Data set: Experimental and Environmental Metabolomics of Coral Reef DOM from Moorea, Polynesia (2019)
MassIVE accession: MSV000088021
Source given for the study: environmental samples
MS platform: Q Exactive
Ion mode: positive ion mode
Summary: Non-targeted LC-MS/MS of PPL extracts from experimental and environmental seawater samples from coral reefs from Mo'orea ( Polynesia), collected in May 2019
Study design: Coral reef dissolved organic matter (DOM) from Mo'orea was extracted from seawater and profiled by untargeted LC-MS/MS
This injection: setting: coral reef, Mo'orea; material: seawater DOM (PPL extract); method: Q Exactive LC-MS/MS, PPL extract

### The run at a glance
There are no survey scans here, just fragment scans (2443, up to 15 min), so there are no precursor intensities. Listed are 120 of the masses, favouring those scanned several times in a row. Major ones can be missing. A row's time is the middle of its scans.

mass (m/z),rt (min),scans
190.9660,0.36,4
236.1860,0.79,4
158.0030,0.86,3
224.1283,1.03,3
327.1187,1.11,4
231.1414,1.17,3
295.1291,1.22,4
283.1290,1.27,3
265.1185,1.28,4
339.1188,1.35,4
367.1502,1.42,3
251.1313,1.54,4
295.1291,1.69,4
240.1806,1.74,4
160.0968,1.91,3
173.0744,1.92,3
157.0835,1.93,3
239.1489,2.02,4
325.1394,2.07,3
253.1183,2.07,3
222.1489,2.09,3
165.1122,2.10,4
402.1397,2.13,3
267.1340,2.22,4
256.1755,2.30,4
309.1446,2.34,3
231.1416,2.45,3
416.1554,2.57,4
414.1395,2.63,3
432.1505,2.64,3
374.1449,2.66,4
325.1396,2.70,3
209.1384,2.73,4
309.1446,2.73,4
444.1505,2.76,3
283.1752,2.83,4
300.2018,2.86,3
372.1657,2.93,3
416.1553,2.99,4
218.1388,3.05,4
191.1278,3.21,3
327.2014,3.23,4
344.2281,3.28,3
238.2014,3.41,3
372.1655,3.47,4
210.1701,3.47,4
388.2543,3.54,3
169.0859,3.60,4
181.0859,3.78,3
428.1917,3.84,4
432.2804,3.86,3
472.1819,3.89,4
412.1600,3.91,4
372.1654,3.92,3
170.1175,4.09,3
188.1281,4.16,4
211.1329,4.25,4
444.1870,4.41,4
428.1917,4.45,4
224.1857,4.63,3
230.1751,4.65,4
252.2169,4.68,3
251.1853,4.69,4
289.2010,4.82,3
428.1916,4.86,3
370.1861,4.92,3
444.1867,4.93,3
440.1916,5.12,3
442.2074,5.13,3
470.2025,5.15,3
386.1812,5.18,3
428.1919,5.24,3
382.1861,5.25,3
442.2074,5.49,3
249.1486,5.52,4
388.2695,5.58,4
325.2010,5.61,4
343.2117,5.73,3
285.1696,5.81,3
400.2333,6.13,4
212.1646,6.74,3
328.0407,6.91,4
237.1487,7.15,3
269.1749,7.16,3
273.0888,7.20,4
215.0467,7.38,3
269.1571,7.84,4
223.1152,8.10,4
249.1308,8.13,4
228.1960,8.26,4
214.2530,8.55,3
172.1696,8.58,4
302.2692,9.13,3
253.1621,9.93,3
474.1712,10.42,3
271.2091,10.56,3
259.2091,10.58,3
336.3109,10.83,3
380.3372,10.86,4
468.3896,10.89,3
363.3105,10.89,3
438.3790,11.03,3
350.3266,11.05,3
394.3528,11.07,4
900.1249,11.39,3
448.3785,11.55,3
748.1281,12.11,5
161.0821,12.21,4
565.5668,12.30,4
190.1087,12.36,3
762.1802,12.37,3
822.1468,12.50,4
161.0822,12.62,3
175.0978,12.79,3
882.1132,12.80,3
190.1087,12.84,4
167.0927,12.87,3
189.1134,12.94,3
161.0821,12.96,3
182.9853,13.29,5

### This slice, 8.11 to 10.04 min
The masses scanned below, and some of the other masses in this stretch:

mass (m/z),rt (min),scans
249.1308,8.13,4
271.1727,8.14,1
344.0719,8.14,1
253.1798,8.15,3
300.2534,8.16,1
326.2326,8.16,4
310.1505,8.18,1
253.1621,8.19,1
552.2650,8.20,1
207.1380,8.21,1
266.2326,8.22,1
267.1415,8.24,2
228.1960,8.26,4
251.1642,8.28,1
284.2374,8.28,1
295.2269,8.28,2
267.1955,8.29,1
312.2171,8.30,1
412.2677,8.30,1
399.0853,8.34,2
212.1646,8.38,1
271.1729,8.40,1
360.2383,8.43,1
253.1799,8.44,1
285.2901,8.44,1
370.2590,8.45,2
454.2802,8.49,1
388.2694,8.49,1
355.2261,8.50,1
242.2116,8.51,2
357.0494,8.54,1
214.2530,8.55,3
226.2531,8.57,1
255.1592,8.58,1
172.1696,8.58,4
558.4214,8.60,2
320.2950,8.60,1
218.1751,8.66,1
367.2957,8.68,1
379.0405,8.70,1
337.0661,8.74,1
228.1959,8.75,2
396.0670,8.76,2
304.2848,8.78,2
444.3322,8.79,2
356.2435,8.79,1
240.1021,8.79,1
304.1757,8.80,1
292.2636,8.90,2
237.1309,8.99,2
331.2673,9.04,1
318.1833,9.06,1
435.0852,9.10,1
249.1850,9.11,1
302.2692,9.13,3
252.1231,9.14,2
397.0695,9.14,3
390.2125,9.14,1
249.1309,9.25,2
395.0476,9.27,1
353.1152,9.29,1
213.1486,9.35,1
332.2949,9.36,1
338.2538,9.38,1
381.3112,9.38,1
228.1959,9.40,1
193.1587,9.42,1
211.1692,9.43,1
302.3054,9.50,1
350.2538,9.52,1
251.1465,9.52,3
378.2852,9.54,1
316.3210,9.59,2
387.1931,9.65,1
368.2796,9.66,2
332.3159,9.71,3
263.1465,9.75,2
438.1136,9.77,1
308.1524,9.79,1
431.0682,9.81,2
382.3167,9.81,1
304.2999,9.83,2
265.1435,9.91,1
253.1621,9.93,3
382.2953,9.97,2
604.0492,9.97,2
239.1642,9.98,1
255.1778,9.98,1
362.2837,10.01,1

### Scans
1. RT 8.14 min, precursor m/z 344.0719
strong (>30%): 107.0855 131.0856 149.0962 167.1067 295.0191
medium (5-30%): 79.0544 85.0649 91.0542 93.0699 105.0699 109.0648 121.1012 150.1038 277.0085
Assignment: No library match. Ranked ion formulas (unconfirmed): C15H19ClNO4S+ 0.15. Small ions: 131.0856 C10H11+, 121.1012 C9H13+, 109.0648 C7H9O+, 107.0855 C8H11+, 105.0699 C8H9+, 93.0699 C7H9+, 91.0542 C7H7+, 85.0649 C5H9O+, 79.0544 C6H7+.

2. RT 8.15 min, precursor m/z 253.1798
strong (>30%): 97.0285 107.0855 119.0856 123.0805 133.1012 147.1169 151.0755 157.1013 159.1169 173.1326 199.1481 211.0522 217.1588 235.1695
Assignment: Ion C15H25O3+, likely [M+H]+ of C15H24O3; structure open. Confidence 0.82.
Annotated peaks:
235.1695 C15H23O2+ loss of H2O
217.1588 C15H21O+ loss of 2 H2O
199.1481 C15H19+ loss of 3 H2O
173.1326 C13H17+
159.1169 C12H15+
157.1013 C12H13+
151.0755 C9H11O2+
147.1169 C11H15+
133.1012 C10H13+
123.0805 C8H11O+
119.0856 C9H11+
107.0855 C8H11+
97.0285 C5H5O2+

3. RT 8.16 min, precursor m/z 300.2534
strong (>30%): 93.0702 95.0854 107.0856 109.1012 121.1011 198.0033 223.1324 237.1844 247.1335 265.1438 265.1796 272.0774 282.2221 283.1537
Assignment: Ion formula probably C17H34NO3+. Confidence 0.78.
Annotated peaks:
237.1844 C15H25O2+
121.1011 C9H13+
109.1012 C8H13+
107.0856 C8H11+
95.0854 C7H11+
93.0702 C7H9+

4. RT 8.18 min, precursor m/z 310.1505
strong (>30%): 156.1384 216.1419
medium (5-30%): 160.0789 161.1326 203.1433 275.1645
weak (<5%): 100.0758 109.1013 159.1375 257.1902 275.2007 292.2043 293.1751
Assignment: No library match. No formula scored well.

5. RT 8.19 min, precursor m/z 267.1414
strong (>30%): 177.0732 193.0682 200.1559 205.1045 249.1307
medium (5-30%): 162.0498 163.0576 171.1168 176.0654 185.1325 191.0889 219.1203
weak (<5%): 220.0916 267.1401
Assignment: Composition C15H23O2S+; not identified further. Confidence 0.97.
Annotated peaks:
267.1401 precursor
249.1307 C15H21OS+ loss of H2O
219.1203 C14H19S+ loss of CH4O2
205.1045 C13H17S+ loss of C2H6O2
200.1559 C15H20+•
193.0682 C11H13OS+ loss of C4H10O
191.0889 C12H15S+ loss of C3H8O2
185.1325 C14H17+
177.0732 C11H13S+ loss of C4H10O2
171.1168 C13H15+
163.0576 C10H11S+

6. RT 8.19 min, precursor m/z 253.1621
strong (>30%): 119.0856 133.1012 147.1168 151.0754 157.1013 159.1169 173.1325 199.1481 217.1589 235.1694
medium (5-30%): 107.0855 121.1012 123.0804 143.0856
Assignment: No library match. No formula scored well. Small ions: 147.1168 C11H15+, 133.1012 C10H13+, 123.0804 C8H11O+, 121.1012 C9H13+, 119.0856 C9H11+, 107.0855 C8H11+.

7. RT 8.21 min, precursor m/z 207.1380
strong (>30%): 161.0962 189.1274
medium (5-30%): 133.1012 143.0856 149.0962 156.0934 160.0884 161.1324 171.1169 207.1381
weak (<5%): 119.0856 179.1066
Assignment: Composition C13H19O2+; not identified further. Confidence 1.00.
Annotated peaks:
207.1381 precursor
189.1274 C13H17O+ loss of H2O
171.1169 C13H15+ loss of 2 H2O
161.1324 C12H17+ loss of CH2O2
161.0962 C11H13O+ loss of C2H6O
149.0962 C10H13O+ loss of C3H6O
143.0856 C11H11+
133.1012 C10H13+ loss of C3H6O2

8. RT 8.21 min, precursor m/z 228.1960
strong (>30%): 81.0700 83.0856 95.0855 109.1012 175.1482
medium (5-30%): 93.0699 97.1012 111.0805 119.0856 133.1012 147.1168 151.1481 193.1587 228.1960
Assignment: Composition C13H26NO2+; not identified further. Confidence 1.00. Likely class: Fatty Acyls.
Annotated peaks:
228.1960 precursor
193.1587 C13H21O+ loss of H2O + NH3
175.1482 C13H19+ loss of 2 H2O + NH3
151.1481 C11H19+ loss of C2H7NO2
147.1168 C11H15+
133.1012 C10H13+
119.0856 C9H11+
111.0805 C7H11O+
109.1012 C8H13+
97.1012 C7H13+
95.0855 C7H11+
93.0699 C7H9+
83.0856 C6H11+
81.0700 C6H9+

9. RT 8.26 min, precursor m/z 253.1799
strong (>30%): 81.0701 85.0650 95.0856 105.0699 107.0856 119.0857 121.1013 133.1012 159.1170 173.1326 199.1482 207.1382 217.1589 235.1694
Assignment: Ion C15H25O3+, likely [M+H]+ of C15H24O3; structure open. Confidence 0.83.
Annotated peaks:
235.1694 C15H23O2+ loss of H2O
217.1589 C15H21O+ loss of 2 H2O
207.1382 C13H19O2+ loss of C2H6O
199.1482 C15H19+ loss of 3 H2O
173.1326 C13H17+
159.1170 C12H15+
133.1012 C10H13+
121.1013 C9H13+
119.0857 C9H11+
107.0856 C8H11+
105.0699 C8H9+
95.0856 C7H11+
85.0650 C5H9O+
81.0701 C6H9+

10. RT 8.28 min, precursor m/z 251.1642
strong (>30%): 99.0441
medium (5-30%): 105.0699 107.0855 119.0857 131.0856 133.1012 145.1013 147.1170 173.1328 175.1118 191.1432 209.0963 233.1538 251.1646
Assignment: Composition C15H23O3+; not identified further. Confidence 1.00.
Annotated peaks:
251.1646 precursor
233.1538 C15H21O2+ loss of H2O
191.1432 C13H19O+ loss of C2H4O2
175.1118 C12H15O+ loss of C3H8O2
173.1328 C13H17+ loss of C2H6O3
147.1170 C11H15+
145.1013 C11H13+
133.1012 C10H13+
131.0856 C10H11+
119.0857 C9H11+
107.0855 C8H11+
105.0699 C8H9+
99.0441 C5H7O2+

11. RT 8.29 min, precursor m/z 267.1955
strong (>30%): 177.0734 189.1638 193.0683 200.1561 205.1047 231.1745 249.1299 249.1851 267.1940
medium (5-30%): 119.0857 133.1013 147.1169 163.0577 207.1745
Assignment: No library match. No formula scored well. Precursor loses H2O to 249.1851, 2 H2O to 231.1745, C2H4O2 to 207.1745. Small ions: 147.1169 C11H15+, 133.1013 C10H13+, 119.0857 C9H11+.

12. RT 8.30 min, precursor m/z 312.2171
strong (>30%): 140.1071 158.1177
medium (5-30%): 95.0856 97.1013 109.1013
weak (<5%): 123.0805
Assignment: Composition C17H30NO4+; not identified further. Confidence 1.00.
Annotated peaks:
158.1177 C8H16NO2+
140.1071 C8H14NO+
123.0805 C8H11O+
109.1013 C8H13+
97.1013 C7H13+
95.0856 C7H11+

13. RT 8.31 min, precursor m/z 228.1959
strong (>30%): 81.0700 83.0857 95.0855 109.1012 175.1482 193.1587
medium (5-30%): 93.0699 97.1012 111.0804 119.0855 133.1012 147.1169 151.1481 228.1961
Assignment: Composition C13H26NO2+; not identified further. Confidence 1.00.
Annotated peaks:
228.1961 precursor
193.1587 C13H21O+ loss of H2O + NH3
175.1482 C13H19+ loss of 2 H2O + NH3
151.1481 C11H19+ loss of C2H7NO2
147.1169 C11H15+
133.1012 C10H13+
119.0855 C9H11+
111.0804 C7H11O+
109.1012 C8H13+
97.1012 C7H13+
95.0855 C7H11+
93.0699 C7H9+
83.0857 C6H11+
81.0700 C6H9+

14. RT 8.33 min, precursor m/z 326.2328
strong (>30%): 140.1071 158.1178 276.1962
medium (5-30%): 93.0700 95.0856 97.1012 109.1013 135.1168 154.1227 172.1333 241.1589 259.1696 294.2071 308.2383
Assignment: Composition C18H32NO4+; not identified further. Confidence 1.00.
Annotated peaks:
294.2071 C17H28NO3+ loss of CH4O
276.1962 C17H26NO2+
259.1696 C17H23O2+
241.1589 C17H21O+
172.1333 C9H18NO2+
158.1178 C8H16NO2+
154.1227 C9H16NO+
140.1071 C8H14NO+
135.1168 C10H15+
109.1013 C8H13+
97.1012 C7H13+
95.0856 C7H11+
93.0700 C7H9+

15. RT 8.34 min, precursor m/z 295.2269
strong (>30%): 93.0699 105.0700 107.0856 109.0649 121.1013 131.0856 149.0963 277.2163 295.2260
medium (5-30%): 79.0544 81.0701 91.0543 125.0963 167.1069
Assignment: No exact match. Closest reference: FA 18:3;O2 ([M+H-H2O]+ 293.2111), shifted by +2.0157 (+H2). That gives C18H31O3+. Treat the relationship as a lead only.
Annotated peaks:
295.2260 precursor
277.2163 C18H29O2+ loss of H2O
149.0963 C10H13O+
131.0856 C10H11+
125.0963 C8H13O+
121.1013 C9H13+
109.0649 C7H9O+
107.0856 C8H11+
105.0700 C8H9+
93.0699 C7H9+
91.0543 C7H7+
81.0701 C6H9+
79.0544 C6H7+

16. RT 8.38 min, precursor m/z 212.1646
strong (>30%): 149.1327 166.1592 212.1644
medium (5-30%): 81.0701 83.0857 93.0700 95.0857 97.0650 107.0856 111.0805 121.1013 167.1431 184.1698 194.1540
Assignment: Composition C12H22NO2+; not identified further. Confidence 1.00.
Annotated peaks:
212.1644 precursor
194.1540 C12H20NO+ loss of H2O
184.1698 C11H22NO+ loss of CO
167.1431 C11H19O+ loss of CH3NO
166.1592 C11H20N+ loss of CH2O2
149.1327 C11H17+ loss of CH5NO2
121.1013 C9H13+ loss of C3H9NO2
111.0805 C7H11O+
107.0856 C8H11+
97.0650 C6H9O+
95.0857 C7H11+
93.0700 C7H9+
83.0857 C6H11+
81.0701 C6H9+

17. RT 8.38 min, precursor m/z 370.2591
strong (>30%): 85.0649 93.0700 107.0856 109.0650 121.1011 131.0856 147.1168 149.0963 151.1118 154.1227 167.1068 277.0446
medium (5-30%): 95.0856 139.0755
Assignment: Composition C20H36NO5+; not identified further. Confidence 0.98.
Annotated peaks:
167.1068 C10H15O2+
154.1227 C9H16NO+
151.1118 C10H15O+
149.0963 C10H13O+
147.1168 C11H15+
139.0755 C8H11O2+
131.0856 C10H11+
121.1011 C9H13+
109.0650 C7H9O+
107.0856 C8H11+
95.0856 C7H11+
93.0700 C7H9+
85.0649 C5H9O+

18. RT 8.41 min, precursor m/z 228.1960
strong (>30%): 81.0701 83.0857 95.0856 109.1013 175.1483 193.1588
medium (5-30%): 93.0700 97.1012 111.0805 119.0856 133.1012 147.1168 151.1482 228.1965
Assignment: Composition C13H26NO2+; not identified further. Confidence 1.00. Likely class: Fatty Acyls.
Annotated peaks:
228.1965 precursor
193.1588 C13H21O+ loss of H2O + NH3
175.1483 C13H19+ loss of 2 H2O + NH3
151.1482 C11H19+ loss of C2H7NO2
147.1168 C11H15+
133.1012 C10H13+
119.0856 C9H11+
111.0805 C7H11O+
109.1013 C8H13+
97.1012 C7H13+
95.0856 C7H11+
93.0700 C7H9+
83.0857 C6H11+
81.0701 C6H9+

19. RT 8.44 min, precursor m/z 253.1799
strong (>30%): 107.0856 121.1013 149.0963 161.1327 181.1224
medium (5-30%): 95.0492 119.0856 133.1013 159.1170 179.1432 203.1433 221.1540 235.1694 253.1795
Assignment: Ion C15H25O3+, likely [M+H]+ of C15H24O3; structure open. Confidence 0.87.
Annotated peaks:
253.1795 precursor
235.1694 C15H23O2+ loss of H2O
221.1540 C14H21O2+ loss of CH4O
203.1433 C14H19O+
181.1224 C11H17O2+ loss of C4H8O
179.1432 C12H19O+ loss of C3H6O2
161.1327 C12H17+ loss of C3H8O3
159.1170 C12H15+
149.0963 C10H13O+
133.1013 C10H13+
121.1013 C9H13+
119.0856 C9H11+
107.0856 C8H11+
95.0492 C6H7O+

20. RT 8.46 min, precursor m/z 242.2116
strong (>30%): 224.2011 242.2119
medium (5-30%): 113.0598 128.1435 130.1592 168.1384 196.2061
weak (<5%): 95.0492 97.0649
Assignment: Ion C14H28NO2+, likely [M+H]+ of C14H27NO2; structure open. Confidence 0.99.
Annotated peaks:
242.2119 precursor
224.2011 C14H26NO+ loss of H2O
196.2061 C13H26N+ loss of CH2O2
168.1384 C10H18NO+ loss of C4H10O
130.1592 C8H20N+
128.1435 C8H18N+
113.0598 C6H9O2+
95.0492 C6H7O+

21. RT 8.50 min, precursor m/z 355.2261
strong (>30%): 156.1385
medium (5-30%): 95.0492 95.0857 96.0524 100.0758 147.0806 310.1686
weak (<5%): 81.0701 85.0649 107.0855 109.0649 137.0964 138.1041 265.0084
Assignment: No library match. No formula scored well. Precursor loses C2H7N to 310.1686. Small ions: 156.1385 C9H18NO+, 100.0758 C5H10NO+, 95.0857 C7H11+, 95.0492 C6H7O+.

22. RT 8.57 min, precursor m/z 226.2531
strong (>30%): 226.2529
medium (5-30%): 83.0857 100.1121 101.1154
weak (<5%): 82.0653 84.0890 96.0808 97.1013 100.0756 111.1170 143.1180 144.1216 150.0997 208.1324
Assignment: Ion C15H32N+, likely [M+H]+ of C15H31N; structure open. Confidence 0.89.
Annotated peaks:
226.2529 precursor
111.1170 C8H15+
100.1121 C6H14N+
97.1013 C7H13+
83.0857 C6H11+

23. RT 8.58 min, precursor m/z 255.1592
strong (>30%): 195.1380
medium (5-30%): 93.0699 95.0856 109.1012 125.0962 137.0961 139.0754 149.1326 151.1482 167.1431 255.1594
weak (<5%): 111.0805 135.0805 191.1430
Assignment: Composition C14H23O4+; not identified further. Confidence 0.99.
Annotated peaks:
255.1594 precursor
195.1380 C12H19O2+ loss of C2H4O2
191.1430 C13H19O+ loss of CH2O2 + H2O
167.1431 C11H19O+ loss of C3H4O3
151.1482 C11H19+
149.1326 C11H17+
139.0754 C8H11O2+
137.0961 C9H13O+
135.0805 C9H11O+
125.0962 C8H13O+
109.1012 C8H13+
95.0856 C7H11+
93.0699 C7H9+

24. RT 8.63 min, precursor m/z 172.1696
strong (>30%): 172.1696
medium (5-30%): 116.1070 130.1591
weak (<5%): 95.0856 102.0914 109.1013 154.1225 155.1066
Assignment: Ion C10H22NO+, likely [M+H]+ of C10H21NO; structure open. Confidence 0.97.
Annotated peaks:
172.1696 precursor
130.1591 C8H20N+ loss of C2H2O
116.1070 C6H14NO+ loss of C4H8
109.1013 C8H13+
102.0914 C5H12NO+ loss of C5H10
Structure candidates for C10H21NO [M+H]+, most likely first:
N,N-Dibutylacetamide, CCCCN(CCCC)C(C)=O 14%
something else 86%

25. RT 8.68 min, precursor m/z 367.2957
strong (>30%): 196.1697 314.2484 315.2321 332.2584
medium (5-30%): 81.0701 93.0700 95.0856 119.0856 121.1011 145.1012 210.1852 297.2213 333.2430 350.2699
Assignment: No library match. Ranked ion formulas (unconfirmed): C21H39N2O3+ 0.93. Top candidate: [M+H]+ of C21H38N2O3. If C21H39N2O3+: fragments: 350.2699 C21H36NO3+, 332.2584 C21H34NO2+, 314.2484 C21H32NO+, 210.1852 C13H24NO+, 196.1697 C12H22NO+, 145.1012 C11H13+, 121.1011 C9H13+, 119.0856 C9H11+, 95.0856 C7H11+, 93.0700 C7H9+, 81.0701 C6H9+. Precursor loses NH3 to 350.2699, H2O + NH3 to 332.2584.

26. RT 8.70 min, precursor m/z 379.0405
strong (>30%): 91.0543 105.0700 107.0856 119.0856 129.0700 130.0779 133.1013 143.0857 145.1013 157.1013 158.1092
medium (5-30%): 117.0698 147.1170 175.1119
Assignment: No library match. Ranked ion formulas (unconfirmed): C12H17ClNaO10+ 0.15; C15H16BrN4O3+ 0.09; C18H16ClO5S+ 0.09. Small ions: 157.1013 C12H13+, 147.1170 C11H15+, 145.1013 C11H13+, 143.0857 C11H11+, 133.1013 C10H13+, 129.0700 C10H9+, 119.0856 C9H11+, 117.0698 C9H9+, 107.0856 C8H11+, 105.0700 C8H9+, 91.0543 C7H7+. Commonly read as 91.0543 (benzyl or tropylium), though other structures fit.

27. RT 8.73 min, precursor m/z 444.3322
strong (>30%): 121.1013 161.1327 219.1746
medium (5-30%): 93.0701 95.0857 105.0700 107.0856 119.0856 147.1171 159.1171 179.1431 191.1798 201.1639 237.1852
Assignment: Ion C24H46NO6+, likely [M+NH4]+ of C24H42O6; structure open. Confidence 0.98.
Annotated peaks:
237.1852 C15H25O2+
219.1746 C15H23O+
201.1639 C15H21+
191.1798 C14H23+
179.1431 C12H19O+
161.1327 C12H17+
159.1171 C12H15+
147.1171 C11H15+
121.1013 C9H13+
119.0856 C9H11+
107.0856 C8H11+
105.0700 C8H9+
95.0857 C7H11+
93.0701 C7H9+

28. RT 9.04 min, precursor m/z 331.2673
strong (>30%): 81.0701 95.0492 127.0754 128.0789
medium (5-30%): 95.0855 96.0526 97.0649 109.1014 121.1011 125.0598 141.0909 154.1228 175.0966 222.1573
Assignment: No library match. No formula scored well. Small ions: 127.0754 C7H11O2+, 125.0598 C7H9O2+, 121.1011 C9H13+, 109.1014 C8H13+, 97.0649 C6H9O+, 95.0855 C7H11+, 95.0492 C6H7O+, 81.0701 C6H9+.

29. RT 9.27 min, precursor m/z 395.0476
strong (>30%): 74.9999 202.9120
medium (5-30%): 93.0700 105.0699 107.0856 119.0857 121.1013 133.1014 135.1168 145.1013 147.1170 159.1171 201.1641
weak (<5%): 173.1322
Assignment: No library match. No formula scored well. Small ions: 159.1171 C12H15+, 147.1170 C11H15+, 145.1013 C11H13+, 135.1168 C10H15+, 133.1014 C10H13+, 121.1013 C9H13+, 119.0857 C9H11+, 107.0856 C8H11+, 105.0699 C8H9+, 93.0700 C7H9+.

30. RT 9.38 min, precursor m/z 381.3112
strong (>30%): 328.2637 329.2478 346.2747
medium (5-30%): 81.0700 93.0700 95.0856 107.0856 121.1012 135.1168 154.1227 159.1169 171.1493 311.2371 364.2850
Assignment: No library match. Ranked ion formulas (unconfirmed): C22H41N2O3+ 0.95. Top candidate: [M+H]+ of C22H40N2O3. If C22H41N2O3+: fragment formulas: 364.2850 C22H38NO3+, 346.2747 C22H36NO2+, 328.2637 C22H34NO+, 171.1493 C9H19N2O+, 159.1169 C12H15+, 154.1227 C9H16NO+, 135.1168 C10H15+, 121.1012 C9H13+, 107.0856 C8H11+, 95.0856 C7H11+, 93.0700 C7H9+, 81.0700 C6H9+. Precursor loses NH3 to 364.2850, H2O + NH3 to 346.2747.

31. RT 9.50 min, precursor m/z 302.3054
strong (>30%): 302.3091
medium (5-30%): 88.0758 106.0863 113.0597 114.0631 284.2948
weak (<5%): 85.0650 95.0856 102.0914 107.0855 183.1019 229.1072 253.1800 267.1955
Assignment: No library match. No formula scored well. Precursor loses H2O to 284.2948. Small ions: 106.0863 C4H12NO2+, 102.0914 C5H12NO+, 88.0758 C4H10NO+, 85.0650 C5H9O+.

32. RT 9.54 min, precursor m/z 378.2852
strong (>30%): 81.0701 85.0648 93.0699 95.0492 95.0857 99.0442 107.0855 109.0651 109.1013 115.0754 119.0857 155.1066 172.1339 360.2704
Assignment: Ion formula probably C19H40NO6+. Confidence 0.56.
Annotated peaks:
172.1339 C9H18NO2+
155.1066 C9H15O2+
119.0857 C9H11+
115.0754 C6H11O2+
109.1013 C8H13+
109.0651 C7H9O+
107.0855 C8H11+
99.0442 C5H7O2+
95.0857 C7H11+
95.0492 C6H7O+
93.0699 C7H9+
85.0648 C5H9O+
81.0701 C6H9+

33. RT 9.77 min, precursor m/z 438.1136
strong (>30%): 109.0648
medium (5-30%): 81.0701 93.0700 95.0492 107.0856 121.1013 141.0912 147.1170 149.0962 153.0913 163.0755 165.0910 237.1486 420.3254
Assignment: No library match. Ranked ion formulas (unconfirmed): C14H26NNaO11P+ 0.17. Small ions: 153.0913 C9H13O2+, 149.0962 C10H13O+, 147.1170 C11H15+, 141.0912 C8H13O2+, 121.1013 C9H13+, 109.0648 C7H9O+, 107.0856 C8H11+, 95.0492 C6H7O+, 93.0700 C7H9+, 81.0701 C6H9+.

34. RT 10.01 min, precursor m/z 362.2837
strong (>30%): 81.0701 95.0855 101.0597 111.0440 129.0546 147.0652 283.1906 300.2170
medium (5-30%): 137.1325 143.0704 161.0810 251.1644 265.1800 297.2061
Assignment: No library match. No formula scored well. Small ions: 161.0810 C7H13O4+, 147.0652 C6H11O4+, 143.0704 C7H11O3+, 137.1325 C10H17+, 129.0546 C6H9O3+, 111.0440 C6H7O2+, 101.0597 C5H9O2+, 95.0855 C7H11+, 81.0701 C6H9+.

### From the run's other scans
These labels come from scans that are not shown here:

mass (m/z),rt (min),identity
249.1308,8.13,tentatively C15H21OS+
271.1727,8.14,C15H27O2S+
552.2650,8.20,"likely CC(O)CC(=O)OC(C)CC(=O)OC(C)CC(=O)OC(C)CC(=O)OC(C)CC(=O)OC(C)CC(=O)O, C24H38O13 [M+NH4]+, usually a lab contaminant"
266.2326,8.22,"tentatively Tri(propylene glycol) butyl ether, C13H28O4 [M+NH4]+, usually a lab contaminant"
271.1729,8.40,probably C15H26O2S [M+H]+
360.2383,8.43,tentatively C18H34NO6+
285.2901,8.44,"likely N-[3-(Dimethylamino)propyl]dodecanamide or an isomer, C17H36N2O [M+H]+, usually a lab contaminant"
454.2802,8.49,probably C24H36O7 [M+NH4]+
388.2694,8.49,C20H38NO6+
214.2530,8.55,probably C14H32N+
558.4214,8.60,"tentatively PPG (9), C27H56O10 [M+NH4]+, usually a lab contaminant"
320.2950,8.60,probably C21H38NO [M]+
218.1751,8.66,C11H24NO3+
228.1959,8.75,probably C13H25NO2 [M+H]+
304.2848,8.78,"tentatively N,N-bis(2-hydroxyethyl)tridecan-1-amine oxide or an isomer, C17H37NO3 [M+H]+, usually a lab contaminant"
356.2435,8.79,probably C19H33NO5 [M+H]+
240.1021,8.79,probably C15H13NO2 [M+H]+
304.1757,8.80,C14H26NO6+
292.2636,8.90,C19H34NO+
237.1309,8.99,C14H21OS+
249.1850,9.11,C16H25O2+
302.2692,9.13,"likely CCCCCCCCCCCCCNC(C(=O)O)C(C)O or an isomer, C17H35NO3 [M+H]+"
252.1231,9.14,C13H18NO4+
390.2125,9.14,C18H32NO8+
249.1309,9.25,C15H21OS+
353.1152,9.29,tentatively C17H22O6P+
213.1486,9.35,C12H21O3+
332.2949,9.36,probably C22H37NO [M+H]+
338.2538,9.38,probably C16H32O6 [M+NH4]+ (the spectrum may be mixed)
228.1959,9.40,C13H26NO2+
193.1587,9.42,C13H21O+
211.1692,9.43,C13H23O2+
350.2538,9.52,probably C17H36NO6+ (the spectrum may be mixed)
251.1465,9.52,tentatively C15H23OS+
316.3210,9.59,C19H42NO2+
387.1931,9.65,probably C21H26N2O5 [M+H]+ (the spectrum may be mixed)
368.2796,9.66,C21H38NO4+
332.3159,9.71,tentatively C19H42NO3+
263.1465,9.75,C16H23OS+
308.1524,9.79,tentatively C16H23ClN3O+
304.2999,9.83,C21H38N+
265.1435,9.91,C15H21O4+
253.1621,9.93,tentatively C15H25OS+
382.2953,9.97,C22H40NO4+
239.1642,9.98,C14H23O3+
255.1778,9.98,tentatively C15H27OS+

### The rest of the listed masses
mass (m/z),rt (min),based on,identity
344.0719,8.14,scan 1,not assigned
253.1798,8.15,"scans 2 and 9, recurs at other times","probably C15H24O3 [M+H]+ (perhaps background, or a peak's tail)"
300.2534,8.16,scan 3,tentatively C17H34NO3+
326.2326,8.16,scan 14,C18H32NO4+
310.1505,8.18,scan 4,not assigned
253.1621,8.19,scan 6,not assigned
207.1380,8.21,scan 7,C13H19O2+
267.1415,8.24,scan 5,C15H23O2S+
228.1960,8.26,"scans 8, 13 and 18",C13H26NO2+
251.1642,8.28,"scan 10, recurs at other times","C15H23O3+ (perhaps background, or a peak's tail)"
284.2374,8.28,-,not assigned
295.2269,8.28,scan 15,C18H31O3+
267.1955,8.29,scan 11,not assigned
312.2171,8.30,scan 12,C17H30NO4+
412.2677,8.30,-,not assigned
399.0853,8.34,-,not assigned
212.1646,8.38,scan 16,C12H22NO2+
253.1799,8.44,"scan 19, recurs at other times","probably C15H24O3 [M+H]+ (perhaps background, or a peak's tail)"
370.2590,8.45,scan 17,C20H36NO5+
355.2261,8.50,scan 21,not assigned
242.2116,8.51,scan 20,probably C14H27NO2 [M+H]+
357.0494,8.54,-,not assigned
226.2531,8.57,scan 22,probably C15H31N [M+H]+
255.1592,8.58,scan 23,C14H23O4+
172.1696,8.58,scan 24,probably C10H21NO [M+H]+
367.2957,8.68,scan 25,not assigned
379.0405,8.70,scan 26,not assigned
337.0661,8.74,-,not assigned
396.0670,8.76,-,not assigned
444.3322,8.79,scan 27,probably C24H42O6 [M+NH4]+
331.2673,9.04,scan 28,not assigned
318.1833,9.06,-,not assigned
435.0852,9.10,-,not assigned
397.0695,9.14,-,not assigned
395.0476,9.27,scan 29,not assigned
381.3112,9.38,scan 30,not assigned
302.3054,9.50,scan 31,not assigned
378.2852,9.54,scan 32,tentatively C19H40NO6+
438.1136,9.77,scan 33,not assigned
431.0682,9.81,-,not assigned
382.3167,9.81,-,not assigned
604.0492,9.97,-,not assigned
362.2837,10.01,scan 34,not assigned